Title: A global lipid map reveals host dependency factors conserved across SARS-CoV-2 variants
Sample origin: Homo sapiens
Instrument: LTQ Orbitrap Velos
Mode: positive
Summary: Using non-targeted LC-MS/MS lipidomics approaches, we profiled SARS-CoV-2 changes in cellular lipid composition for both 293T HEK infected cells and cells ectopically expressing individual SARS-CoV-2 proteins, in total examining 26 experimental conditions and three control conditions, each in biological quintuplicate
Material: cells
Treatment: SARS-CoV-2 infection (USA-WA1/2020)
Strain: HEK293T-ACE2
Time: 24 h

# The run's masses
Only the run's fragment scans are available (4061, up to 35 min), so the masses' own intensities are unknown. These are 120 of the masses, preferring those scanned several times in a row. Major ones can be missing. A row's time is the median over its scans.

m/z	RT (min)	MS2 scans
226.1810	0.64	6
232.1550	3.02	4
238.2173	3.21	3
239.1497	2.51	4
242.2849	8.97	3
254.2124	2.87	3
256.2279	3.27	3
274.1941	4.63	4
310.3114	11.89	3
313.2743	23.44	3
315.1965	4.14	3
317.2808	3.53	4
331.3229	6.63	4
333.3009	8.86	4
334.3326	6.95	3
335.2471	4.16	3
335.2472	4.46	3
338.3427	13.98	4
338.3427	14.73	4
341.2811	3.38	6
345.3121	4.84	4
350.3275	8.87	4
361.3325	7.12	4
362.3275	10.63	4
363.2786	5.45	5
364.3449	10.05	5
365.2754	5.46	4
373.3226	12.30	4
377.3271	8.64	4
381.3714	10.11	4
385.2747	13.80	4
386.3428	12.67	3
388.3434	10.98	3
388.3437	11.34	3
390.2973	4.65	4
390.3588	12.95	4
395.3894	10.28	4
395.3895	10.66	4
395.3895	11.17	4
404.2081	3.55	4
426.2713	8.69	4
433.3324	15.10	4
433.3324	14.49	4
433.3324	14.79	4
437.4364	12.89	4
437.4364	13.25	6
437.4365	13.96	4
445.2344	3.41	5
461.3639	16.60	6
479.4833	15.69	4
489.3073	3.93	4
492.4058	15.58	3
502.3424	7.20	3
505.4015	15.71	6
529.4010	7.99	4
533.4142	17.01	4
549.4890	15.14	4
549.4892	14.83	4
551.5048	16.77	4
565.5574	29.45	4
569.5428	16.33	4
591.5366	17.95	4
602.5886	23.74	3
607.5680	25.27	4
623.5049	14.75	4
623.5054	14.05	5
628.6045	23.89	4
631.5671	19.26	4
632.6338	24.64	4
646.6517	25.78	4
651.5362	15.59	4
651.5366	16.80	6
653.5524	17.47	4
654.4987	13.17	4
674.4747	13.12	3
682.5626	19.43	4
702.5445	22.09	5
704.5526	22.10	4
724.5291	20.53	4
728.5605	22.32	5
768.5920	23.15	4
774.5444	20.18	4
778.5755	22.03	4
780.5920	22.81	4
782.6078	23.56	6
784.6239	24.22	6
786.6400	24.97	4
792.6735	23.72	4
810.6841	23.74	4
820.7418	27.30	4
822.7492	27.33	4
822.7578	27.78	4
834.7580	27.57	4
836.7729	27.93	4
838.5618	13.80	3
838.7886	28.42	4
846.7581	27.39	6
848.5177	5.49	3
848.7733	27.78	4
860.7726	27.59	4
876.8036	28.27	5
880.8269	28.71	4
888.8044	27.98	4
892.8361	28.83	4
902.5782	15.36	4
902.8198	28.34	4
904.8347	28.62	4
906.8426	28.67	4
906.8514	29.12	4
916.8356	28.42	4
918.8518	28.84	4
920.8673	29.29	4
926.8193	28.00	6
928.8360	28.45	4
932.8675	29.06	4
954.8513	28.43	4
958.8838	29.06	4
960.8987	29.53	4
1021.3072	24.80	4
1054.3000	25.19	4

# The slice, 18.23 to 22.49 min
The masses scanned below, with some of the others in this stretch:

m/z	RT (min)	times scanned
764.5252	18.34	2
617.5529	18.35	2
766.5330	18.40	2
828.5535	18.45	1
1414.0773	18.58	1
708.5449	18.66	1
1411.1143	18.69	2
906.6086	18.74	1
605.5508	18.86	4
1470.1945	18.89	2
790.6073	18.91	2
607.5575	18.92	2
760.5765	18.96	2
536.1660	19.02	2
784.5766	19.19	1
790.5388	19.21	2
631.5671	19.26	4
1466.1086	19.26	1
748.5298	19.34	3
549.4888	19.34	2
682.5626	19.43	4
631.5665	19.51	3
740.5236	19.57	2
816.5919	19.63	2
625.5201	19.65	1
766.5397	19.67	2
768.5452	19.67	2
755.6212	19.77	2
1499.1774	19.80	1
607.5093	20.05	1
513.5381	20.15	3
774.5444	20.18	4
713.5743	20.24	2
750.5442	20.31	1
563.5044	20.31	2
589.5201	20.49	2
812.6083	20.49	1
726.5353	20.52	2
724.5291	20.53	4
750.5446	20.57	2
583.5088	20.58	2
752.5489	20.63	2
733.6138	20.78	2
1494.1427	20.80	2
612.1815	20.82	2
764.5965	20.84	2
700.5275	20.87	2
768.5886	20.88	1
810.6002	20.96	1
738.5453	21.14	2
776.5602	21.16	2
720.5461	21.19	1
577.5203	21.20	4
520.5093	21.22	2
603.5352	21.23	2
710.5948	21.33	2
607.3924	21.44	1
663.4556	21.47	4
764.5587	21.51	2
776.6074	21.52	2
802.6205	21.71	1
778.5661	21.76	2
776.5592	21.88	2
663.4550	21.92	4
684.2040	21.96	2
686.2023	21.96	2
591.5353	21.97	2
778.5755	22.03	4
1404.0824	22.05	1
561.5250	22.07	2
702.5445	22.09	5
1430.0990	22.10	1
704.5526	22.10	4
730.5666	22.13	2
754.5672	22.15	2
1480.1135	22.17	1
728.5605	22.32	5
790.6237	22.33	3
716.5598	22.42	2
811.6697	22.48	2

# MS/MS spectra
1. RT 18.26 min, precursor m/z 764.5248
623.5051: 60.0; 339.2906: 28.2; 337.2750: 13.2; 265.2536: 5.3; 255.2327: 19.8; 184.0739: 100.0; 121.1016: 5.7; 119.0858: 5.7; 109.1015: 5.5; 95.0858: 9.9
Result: Ion formula C43H75NO8P+; adduct and structure open. Likely class: Glycerophospholipids. This scan alone may not settle the call.
Fragment ions: 95.0858 C7H11+; 109.1015 C8H13+; 119.0858 C9H11+; 121.1016 C9H13+; 184.0739 C5H15NO4P+; 255.2327 C16H31O2+; 265.2536 C18H33O+; 337.2750 C21H37O3+; 339.2906 C21H39O3+; 623.5051 C41H67O4+

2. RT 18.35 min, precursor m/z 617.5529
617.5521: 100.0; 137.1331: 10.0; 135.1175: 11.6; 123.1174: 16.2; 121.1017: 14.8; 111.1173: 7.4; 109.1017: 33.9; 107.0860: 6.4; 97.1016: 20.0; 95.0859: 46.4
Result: Ion formula C40H73O4+; adduct and structure open. Likely class: Glycerolipids.
Fragment ions: 95.0859 C7H11+; 97.1016 C7H13+; 107.0860 C8H11+; 109.1017 C8H13+; 111.1173 C8H15+; 121.1017 C9H13+; 123.1174 C9H15+; 135.1175 C10H15+; 137.1331 C10H17+; 617.5521 precursor

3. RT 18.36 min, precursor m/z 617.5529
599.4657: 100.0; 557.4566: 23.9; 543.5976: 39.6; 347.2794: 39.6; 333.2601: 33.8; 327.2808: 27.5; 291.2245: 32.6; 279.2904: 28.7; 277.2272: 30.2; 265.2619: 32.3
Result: Ion formula C40H73O4+; adduct and structure open. This scan alone may not settle the call. Some main peaks are unassigned, so the spectrum may be mixed.

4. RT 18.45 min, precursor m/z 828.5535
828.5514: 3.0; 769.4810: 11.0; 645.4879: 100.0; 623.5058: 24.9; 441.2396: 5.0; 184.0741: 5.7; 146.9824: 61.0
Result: Ion C46H80NNaO8P+, likely [M+Na]+ of C46H80NO8P; structure open. Likely class: Glycerophospholipids.
Fragment ions: 146.9824 C2H5NaO4P+; 441.2396 C21H39NaO6P+; 769.4810 C43H71NaO8P+ loss of C3H9N; 828.5514 precursor

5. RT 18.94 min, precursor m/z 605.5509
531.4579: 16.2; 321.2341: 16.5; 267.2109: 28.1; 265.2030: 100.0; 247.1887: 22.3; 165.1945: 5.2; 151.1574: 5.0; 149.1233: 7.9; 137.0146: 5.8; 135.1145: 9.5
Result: Ion formula probably C39H73O4+. This scan alone may not settle the call. Some main peaks are unassigned, so the spectrum may be mixed.

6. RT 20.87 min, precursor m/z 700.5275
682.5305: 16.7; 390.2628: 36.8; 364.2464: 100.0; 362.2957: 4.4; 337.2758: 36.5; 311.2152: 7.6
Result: Ion formula C39H75NO7P+; adduct and structure open. This scan alone may not settle the call.

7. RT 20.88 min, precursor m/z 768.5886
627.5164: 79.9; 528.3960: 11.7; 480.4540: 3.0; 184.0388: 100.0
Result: Ion formula probably C42H84NNaO7P+. This scan alone may not settle the call.

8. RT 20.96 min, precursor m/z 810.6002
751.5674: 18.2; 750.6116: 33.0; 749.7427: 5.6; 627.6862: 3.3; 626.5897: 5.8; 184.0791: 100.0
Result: Ion formula probably C46H85NO8P+. Some main peaks are unassigned, so the spectrum may be mixed.

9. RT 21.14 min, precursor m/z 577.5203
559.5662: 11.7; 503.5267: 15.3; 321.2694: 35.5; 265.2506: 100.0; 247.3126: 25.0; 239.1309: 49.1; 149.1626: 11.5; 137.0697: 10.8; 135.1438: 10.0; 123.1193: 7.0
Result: Ion formula probably C37H69O4+. This scan alone may not settle the call. Some main peaks are unassigned, so the spectrum may be mixed.

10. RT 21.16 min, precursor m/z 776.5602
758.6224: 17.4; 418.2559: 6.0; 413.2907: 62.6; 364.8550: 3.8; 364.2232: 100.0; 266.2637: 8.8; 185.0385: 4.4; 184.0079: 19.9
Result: Ion formula C45H79NO7P+; adduct and structure open. This scan alone may not settle the call.

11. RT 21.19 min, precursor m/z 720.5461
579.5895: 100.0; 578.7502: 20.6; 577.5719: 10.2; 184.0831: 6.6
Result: Ion formula probably C39H77NO8P+. What was isolated is the M+2 isotope of that ion.

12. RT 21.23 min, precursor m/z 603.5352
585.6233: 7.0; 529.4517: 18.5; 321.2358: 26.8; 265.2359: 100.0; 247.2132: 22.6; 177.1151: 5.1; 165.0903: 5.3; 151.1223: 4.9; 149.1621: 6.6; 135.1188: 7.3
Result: Ion formula probably C39H71O4+. This scan alone may not settle the call. Some main peaks are unassigned, so the spectrum may be mixed.

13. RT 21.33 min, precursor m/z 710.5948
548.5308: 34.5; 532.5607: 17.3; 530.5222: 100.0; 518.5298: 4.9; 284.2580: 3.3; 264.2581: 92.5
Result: Ion formula probably C42H80NO7+. This scan alone may not settle the call.

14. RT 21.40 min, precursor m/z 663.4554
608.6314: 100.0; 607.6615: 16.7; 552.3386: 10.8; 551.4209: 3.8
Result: Ion formula C42H64O4P+; adduct and structure open. This scan alone may not settle the call. Some main peaks are unassigned, so the spectrum may be mixed.

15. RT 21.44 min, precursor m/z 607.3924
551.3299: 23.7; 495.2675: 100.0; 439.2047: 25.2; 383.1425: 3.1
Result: Ion C38H56O4P+, likely [M+H]+ of C38H55O4P; structure open. Likely class: Organic phosphoric acids and derivatives.
Candidates for C38H55O4P [M+H]+, with the chance of each: CC(C)(C)c1ccc(OP(=O)(Oc2ccc(C(C)(C)C)cc2C(C)(C)C)Oc2ccc(C(C)(C)C)cc2C(C)(C)C)cc1 (in silico), p=16%; (2-tert-butylphenyl) bis(2,4-ditert-butylphenyl) phosphate, CC(C)(C)c1ccc(OP(=O)(Oc2ccccc2C(C)(C)C)Oc2ccc(C(C)(C)C)cc2C(C)(C)C)c(C(C)(C)C)c1, p=4%; something else, p=80%
Fragment ions: 439.2047 C26H32O4P+; 495.2675 C30H40O4P+; 551.3299 C34H48O4P+ loss of C4H8

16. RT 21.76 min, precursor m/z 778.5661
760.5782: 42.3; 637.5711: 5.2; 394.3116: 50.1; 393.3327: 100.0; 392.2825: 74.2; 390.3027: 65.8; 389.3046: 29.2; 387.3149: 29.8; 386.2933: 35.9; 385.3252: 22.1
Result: Ion formula probably C45H79NO7P+. What was isolated is the M+2 isotope of that ion.

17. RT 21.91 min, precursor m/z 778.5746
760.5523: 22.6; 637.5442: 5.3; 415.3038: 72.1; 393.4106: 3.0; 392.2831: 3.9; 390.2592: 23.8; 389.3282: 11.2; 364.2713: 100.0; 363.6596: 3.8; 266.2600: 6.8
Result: Ion formula probably C45H81NO7P+. This scan alone may not settle the call.

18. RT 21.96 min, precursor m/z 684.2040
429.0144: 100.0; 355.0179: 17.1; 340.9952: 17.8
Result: Likely siloxane background ion. This scan alone may not settle the call.

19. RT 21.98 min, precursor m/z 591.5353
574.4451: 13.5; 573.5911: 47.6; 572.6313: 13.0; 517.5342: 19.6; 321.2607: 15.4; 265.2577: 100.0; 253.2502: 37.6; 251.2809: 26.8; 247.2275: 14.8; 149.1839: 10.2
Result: Ion formula probably C38H71O4+. Some main peaks are unassigned, so the spectrum may be mixed.

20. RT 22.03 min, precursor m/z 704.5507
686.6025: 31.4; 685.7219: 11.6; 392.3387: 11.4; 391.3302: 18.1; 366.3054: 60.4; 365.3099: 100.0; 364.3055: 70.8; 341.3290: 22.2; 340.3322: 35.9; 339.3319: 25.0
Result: Ion formula probably C39H77NO7P+. What was isolated is the M+2 isotope of that ion.

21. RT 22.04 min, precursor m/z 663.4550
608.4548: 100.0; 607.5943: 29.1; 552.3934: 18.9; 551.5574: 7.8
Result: Ion formula C42H64O4P+; adduct and structure open. This scan alone may not settle the call. Some main peaks are unassigned, so the spectrum may be mixed.

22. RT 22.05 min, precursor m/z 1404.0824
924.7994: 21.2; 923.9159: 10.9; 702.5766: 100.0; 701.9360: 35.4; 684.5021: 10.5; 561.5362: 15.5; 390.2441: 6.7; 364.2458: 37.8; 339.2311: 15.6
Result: Ion formula probably C78H153N2O14P2+. This ion alone may not settle the call. Some main peaks are unassigned, so the spectrum may be mixed.

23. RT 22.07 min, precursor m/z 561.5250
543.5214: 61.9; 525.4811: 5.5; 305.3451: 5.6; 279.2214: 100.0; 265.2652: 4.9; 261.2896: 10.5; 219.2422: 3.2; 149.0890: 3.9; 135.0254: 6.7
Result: Ion formula probably C37H69O3+. This scan alone may not settle the call. Some main peaks are unassigned, so the spectrum may be mixed.

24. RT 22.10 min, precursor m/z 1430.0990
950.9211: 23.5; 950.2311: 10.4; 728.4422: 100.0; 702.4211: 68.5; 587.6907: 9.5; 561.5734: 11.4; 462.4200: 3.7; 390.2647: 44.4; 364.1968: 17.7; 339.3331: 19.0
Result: Ion formula C78H156N2NaO14P2+; adduct and structure open. This ion alone may not settle the call. Some main peaks are unassigned, so the spectrum may be mixed.

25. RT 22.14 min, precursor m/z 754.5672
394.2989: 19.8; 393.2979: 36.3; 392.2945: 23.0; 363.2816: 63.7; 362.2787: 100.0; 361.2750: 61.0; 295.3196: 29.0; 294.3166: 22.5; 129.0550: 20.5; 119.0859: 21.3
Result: Fragments with one fitting formula: 129.0550 C6H9O3+, 119.0859 C9H11+.

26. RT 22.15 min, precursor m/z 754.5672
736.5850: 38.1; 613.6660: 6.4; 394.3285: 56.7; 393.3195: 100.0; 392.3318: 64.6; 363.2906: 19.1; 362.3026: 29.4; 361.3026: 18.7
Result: Ion formula probably C43H79NO7P+. What was isolated is the M+2 isotope of that ion.

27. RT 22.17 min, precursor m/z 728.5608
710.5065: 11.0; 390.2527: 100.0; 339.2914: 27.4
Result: Ion formula probably C41H79NO7P+.

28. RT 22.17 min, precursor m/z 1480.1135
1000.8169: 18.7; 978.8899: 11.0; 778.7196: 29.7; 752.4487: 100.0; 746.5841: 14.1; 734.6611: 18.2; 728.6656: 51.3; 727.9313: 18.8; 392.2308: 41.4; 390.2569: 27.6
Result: Ion formula probably C84H157N2O14P2+. This ion alone may not settle the call. Some main peaks are unassigned, so the spectrum may be mixed.

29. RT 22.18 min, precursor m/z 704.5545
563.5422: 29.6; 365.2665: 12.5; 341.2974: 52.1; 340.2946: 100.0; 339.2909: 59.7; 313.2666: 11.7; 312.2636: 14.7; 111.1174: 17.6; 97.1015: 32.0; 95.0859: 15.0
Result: Fragments with one fitting formula: 111.1174 C8H15+, 97.1015 C7H13+, 95.0859 C7H11+.

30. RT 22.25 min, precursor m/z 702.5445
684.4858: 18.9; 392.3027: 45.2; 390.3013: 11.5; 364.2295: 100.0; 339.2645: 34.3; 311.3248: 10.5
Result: Ion formula probably C39H77NO7P+. This scan alone may not settle the call.

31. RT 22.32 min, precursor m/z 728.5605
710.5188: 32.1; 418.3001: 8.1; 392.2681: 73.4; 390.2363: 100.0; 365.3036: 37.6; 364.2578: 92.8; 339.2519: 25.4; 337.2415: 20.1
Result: Ion formula probably C41H79NO7P+. This scan alone may not settle the call.

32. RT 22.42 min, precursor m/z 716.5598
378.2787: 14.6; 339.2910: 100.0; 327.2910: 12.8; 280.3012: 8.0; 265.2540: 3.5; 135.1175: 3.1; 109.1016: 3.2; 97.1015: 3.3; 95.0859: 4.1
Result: Ion formula C40H79NO7P+; adduct and structure open. Likely class: Glycerophospholipids.
Fragment ions: 95.0859 C7H11+; 280.3012 C19H38N+; 327.2910 C20H39O3+; 339.2910 C21H39O3+; 378.2787 C19H41NO4P+

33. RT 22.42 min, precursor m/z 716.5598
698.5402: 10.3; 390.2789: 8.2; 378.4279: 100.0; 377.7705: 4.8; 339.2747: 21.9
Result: Ion formula C40H79NO7P+; adduct and structure open. This scan alone may not settle the call. Some main peaks are unassigned, so the spectrum may be mixed.

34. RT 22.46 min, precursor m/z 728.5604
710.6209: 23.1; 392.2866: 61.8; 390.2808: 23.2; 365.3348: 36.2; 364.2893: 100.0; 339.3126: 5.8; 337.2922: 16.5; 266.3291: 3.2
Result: Ion formula probably C41H79NO7P+. Likely class: Glycerophospholipids.
Fragment ions: 390.2808 C27H36NO+

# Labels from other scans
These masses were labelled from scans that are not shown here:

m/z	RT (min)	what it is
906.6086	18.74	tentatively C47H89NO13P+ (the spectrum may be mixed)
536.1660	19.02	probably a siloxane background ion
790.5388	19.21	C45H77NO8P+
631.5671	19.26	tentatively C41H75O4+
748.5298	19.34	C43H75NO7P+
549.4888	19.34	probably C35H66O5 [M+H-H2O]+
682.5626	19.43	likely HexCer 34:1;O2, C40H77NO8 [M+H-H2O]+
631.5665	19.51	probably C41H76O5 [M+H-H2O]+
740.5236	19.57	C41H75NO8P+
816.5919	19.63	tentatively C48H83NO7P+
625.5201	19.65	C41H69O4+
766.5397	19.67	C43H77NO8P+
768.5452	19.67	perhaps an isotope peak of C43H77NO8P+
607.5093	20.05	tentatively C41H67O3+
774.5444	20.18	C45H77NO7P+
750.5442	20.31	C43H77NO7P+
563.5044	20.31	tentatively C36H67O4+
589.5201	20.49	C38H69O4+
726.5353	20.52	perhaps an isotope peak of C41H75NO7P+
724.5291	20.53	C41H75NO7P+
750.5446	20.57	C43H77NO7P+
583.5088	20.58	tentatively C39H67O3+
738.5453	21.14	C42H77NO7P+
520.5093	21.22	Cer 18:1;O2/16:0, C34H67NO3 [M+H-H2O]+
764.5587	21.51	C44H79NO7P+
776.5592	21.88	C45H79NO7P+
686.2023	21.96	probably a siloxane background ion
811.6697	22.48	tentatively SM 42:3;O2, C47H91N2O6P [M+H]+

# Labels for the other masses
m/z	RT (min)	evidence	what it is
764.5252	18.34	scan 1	probably C43H75NO8P+
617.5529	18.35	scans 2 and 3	C40H73O4+
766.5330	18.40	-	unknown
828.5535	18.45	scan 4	probably C46H80NO8P [M+Na]+
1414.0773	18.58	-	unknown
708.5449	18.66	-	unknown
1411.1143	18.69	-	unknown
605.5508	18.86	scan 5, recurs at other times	tentatively C39H73O4+ (the spectrum may be mixed) (perhaps background, or a peak's tail)
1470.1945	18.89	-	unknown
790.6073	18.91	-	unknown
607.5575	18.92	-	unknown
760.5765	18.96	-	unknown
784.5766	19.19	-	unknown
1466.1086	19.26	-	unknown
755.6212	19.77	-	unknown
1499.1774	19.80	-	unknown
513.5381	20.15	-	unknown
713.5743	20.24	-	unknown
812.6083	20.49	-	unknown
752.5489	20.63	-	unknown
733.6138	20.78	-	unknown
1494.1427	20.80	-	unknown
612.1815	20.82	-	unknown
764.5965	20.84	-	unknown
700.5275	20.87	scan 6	probably C39H75NO7P+
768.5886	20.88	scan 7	tentatively C42H84NNaO7P+
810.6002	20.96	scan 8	tentatively C46H85NO8P+ (the spectrum may be mixed)
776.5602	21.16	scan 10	probably C45H79NO7P+
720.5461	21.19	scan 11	perhaps an isotope peak of C39H77NO8P+
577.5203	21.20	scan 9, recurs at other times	tentatively C37H69O4+ (the spectrum may be mixed) (perhaps background, or a peak's tail)
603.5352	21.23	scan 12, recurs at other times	tentatively C39H71O4+ (the spectrum may be mixed) (perhaps background, or a peak's tail)
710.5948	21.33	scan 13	tentatively C42H80NO7+
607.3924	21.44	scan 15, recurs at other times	probably C38H55O4P [M+H]+ (perhaps background, or a peak's tail)
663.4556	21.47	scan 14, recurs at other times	probably C42H64O4P+ (the spectrum may be mixed) (perhaps background, or a peak's tail)
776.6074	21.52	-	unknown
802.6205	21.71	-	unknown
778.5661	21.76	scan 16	perhaps an isotope peak of C45H79NO7P+
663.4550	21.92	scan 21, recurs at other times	probably C42H64O4P+ (the spectrum may be mixed) (perhaps background, or a peak's tail)
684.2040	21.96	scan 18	probably a siloxane background ion
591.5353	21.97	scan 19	tentatively C38H71O4+ (the spectrum may be mixed)
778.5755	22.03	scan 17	tentatively C45H81NO7P+
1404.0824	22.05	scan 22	tentatively C78H153N2O14P2+ (the spectrum may be mixed)
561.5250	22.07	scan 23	tentatively C37H69O3+ (the spectrum may be mixed)
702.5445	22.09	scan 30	tentatively C39H77NO7P+
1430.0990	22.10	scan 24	probably C78H156N2NaO14P2+ (the spectrum may be mixed)
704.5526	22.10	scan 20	perhaps an isotope peak of C39H77NO7P+
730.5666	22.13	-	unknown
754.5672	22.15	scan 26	perhaps an isotope peak of C43H79NO7P+
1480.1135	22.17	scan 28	tentatively C84H157N2O14P2+ (the spectrum may be mixed)
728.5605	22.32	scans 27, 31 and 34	tentatively C41H79NO7P+
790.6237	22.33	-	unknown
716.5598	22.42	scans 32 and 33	C40H79NO7P+